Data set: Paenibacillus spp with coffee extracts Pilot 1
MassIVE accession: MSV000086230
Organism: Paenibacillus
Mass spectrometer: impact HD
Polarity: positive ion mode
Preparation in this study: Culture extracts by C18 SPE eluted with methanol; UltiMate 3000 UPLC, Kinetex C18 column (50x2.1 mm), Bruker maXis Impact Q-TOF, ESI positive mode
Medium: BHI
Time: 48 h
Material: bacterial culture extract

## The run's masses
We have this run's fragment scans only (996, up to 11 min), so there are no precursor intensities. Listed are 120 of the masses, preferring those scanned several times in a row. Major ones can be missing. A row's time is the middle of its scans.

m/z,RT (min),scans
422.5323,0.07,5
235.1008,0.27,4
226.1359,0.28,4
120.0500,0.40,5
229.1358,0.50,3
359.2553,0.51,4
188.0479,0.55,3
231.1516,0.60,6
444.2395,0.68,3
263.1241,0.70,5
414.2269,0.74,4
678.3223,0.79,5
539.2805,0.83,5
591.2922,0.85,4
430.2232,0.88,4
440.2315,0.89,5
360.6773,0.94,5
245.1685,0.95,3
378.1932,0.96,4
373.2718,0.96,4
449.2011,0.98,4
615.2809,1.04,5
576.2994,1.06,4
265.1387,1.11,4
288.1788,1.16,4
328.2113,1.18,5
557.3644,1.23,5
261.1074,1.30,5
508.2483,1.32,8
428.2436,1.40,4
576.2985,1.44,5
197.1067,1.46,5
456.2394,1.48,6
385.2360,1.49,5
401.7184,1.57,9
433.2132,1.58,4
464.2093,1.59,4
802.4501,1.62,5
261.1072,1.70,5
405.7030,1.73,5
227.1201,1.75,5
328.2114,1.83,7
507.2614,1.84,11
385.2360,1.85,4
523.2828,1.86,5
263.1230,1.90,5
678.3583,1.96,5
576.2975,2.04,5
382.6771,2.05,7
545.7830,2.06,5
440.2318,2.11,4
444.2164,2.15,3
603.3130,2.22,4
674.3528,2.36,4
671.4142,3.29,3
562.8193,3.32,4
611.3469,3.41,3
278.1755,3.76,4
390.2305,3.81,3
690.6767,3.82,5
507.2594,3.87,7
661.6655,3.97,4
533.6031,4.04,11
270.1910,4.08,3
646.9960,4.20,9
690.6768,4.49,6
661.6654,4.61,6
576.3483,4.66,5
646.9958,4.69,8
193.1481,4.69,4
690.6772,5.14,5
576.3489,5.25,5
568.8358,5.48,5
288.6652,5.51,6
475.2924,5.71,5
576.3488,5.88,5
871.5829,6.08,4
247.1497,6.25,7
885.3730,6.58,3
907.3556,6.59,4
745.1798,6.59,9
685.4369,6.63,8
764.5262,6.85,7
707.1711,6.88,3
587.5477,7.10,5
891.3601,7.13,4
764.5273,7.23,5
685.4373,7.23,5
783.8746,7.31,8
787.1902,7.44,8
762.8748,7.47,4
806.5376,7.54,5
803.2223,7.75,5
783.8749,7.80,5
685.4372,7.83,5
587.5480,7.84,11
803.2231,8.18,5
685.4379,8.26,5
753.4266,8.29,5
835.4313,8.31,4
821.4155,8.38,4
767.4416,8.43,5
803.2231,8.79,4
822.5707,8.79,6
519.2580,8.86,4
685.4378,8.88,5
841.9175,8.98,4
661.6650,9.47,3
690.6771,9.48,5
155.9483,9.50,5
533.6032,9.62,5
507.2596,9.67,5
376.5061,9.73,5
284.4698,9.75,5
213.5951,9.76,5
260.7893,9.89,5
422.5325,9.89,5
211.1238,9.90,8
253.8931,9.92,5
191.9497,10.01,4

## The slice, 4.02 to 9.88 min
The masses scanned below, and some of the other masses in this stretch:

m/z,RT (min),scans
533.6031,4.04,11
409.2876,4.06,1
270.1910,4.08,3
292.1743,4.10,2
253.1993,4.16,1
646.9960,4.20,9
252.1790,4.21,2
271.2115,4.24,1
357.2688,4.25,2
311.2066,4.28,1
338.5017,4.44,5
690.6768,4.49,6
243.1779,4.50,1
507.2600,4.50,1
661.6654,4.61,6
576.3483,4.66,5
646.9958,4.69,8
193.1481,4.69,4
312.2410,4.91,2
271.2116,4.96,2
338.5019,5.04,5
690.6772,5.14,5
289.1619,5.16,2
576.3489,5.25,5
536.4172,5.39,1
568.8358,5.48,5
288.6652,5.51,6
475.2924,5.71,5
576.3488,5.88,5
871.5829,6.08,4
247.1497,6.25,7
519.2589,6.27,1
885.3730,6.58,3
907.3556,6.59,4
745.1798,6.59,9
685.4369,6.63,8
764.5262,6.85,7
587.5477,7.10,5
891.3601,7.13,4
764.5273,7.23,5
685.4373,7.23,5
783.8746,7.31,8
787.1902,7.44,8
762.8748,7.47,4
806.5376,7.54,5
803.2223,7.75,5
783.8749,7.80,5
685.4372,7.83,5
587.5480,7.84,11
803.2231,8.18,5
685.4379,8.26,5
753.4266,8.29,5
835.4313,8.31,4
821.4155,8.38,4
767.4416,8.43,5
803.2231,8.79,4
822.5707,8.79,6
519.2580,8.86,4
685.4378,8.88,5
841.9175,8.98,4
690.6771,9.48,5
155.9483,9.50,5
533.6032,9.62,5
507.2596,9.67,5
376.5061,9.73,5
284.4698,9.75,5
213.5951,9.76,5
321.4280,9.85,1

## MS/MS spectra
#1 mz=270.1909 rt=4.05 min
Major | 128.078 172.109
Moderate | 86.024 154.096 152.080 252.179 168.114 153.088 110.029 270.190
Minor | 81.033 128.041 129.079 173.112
Neutral losses: H2O to 252.179.

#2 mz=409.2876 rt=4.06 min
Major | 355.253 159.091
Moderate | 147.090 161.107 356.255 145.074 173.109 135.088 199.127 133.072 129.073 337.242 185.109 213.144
Small ions: 161.107 C10H13N2+, 159.091 C10H11N2+. Possible markers: 159.091 (tryptophan immonium).

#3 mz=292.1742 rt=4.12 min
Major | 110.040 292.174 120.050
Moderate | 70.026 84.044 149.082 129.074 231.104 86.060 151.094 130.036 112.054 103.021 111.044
Small ions: 86.060 C4H8NO+, 84.044 C4H6NO+. Possible markers: 84.044 (glutamate or glutamine fragment).

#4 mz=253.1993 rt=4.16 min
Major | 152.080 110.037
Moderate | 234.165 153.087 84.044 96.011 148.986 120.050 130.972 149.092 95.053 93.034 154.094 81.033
No annotation.

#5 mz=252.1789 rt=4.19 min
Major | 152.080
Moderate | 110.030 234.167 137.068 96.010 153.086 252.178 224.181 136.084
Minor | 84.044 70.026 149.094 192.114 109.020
Neutral losses: H2O to 234.167.

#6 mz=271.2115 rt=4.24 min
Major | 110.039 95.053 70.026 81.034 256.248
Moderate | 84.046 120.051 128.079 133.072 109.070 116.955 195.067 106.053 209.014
No confident match or formula.

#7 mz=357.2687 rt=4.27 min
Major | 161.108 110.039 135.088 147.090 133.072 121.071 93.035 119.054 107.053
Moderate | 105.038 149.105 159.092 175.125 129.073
Unassigned.

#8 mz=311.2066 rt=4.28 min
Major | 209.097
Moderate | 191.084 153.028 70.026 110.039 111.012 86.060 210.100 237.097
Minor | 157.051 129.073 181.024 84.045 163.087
Small ions: 86.060 C4H8NO+, 84.045 C4H6NO+.

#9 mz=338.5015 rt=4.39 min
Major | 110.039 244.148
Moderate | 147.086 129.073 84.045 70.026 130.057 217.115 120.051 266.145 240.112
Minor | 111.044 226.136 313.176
Small ions: 84.045 C4H6NO+. Possible markers: 84.045 (glutamate or glutamine fragment).

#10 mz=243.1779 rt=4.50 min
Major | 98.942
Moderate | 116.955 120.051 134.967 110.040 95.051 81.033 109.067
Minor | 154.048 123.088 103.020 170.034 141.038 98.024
Unassigned.

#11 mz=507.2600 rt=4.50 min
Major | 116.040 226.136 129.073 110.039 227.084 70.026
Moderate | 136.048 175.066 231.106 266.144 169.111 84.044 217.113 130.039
Small ions: 130.039 C7H4N3+, 84.044 C4H6NO+. Possible markers: 84.044 (glutamate or glutamine fragment).

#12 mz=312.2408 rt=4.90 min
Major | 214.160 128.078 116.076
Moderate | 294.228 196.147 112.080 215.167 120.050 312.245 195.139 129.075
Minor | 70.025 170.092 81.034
Small ions: 81.034 C5H5O+.

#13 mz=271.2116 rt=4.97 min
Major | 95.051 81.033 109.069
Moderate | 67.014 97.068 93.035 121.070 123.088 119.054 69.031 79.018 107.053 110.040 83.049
No confident match or formula.

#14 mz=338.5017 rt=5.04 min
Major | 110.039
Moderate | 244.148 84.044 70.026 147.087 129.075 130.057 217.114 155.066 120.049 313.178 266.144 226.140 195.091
Small ions: 84.044 C4H6NO+. Possible markers: 84.044 (glutamate or glutamine fragment).

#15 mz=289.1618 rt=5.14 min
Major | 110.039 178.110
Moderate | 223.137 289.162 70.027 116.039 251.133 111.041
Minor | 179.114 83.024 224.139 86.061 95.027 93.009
Small ions: 86.061 C4H8NO+, 83.024 C3H3N2O+.

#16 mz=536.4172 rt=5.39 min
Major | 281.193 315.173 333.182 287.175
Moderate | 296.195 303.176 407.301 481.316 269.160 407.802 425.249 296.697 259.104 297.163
Unknown.

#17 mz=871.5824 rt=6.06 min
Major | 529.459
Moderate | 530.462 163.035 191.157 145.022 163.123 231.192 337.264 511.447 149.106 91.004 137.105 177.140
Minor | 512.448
Small ions: 163.123 C10H15N2+.

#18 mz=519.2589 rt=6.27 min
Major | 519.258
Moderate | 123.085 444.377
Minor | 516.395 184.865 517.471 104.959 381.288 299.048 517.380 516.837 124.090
Tentative composition C27H34F3N4O3+. This scan alone may not settle the call.

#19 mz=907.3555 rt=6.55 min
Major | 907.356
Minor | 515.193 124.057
Tentative composition C42H60NaO20+. This scan alone may not settle the call. Confidence 0.70.

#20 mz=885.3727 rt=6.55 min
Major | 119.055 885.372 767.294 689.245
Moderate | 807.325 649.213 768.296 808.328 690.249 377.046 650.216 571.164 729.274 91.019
Tentative composition C42H61O20+. Another ion of the same compound would help confirm this. Confidence 0.68.
Peak formulas, by exact mass: m/z 885.372 C42H61O20+ (precursor); m/z 807.325 C36H55O20+ (loss of C6H6); m/z 768.296 C40H48O15+•; m/z 649.213 C31H37O15+; m/z 571.164 C25H31O15+

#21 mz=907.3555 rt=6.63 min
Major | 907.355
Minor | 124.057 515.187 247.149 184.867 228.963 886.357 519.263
Tentative composition C42H60NaO20+. This scan alone may not settle the call.

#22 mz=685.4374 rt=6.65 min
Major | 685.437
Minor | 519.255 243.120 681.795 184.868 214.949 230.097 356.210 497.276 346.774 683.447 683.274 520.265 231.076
Tentative composition C42H63NaO4P+. Another ion of the same compound would help confirm this.

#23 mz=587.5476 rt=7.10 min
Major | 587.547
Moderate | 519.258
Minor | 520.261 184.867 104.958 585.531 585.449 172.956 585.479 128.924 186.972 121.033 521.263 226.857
Likely inorganic or metal-containing ion. This scan alone may not settle the call. Confidence 0.78.

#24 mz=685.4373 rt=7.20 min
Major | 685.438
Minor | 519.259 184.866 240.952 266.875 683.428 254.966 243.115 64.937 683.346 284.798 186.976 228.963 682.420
Tentative composition C42H63NaO4P+. Another ion of the same compound would help confirm this.

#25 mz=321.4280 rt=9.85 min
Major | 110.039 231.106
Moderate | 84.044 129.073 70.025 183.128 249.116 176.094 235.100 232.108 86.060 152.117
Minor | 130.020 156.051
Small ions: 86.060 C4H8NO+, 84.044 C4H6NO+. Possible markers: 84.044 (glutamate or glutamine fragment).

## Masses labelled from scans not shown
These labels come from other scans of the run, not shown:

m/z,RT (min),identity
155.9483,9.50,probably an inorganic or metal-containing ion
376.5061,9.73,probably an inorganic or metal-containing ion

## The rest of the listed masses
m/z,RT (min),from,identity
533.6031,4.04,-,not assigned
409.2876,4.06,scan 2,not assigned
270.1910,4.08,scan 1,not assigned
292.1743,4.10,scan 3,not assigned
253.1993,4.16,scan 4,not assigned
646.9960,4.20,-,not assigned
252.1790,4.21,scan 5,not assigned
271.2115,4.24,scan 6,not assigned
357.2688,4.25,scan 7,not assigned
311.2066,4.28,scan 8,not assigned
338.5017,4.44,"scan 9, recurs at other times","not assigned (perhaps background, or a peak's tail)"
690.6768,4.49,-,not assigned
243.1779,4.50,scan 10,not assigned
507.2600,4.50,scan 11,not assigned
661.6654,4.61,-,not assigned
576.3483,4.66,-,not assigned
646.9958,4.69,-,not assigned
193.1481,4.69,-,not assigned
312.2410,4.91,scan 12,not assigned
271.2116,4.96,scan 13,not assigned
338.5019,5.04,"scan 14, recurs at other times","not assigned (perhaps background, or a peak's tail)"
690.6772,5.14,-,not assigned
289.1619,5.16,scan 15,not assigned
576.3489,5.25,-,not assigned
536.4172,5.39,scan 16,not assigned
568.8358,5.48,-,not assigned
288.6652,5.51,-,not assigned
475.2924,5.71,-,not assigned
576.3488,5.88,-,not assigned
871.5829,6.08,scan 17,not assigned
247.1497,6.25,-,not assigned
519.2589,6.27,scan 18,tentatively C27H34F3N4O3+
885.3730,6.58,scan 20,tentatively C42H61O20+
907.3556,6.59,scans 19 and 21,tentatively C42H60NaO20+
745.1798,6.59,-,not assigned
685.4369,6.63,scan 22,tentatively C42H63NaO4P+
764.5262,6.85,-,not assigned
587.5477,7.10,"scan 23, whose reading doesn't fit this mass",not assigned
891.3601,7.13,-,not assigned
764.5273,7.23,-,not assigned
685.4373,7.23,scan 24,tentatively C42H63NaO4P+
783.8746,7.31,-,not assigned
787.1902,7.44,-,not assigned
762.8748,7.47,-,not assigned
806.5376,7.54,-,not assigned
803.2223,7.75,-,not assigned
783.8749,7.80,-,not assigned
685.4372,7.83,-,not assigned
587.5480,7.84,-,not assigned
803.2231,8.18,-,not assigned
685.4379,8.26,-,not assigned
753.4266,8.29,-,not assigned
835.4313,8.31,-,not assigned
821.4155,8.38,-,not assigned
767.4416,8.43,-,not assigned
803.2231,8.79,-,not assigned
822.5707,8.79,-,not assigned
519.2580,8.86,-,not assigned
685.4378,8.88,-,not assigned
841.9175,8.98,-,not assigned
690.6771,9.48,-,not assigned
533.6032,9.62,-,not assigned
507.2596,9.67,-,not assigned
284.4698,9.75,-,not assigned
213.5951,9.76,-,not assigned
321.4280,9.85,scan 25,not assigned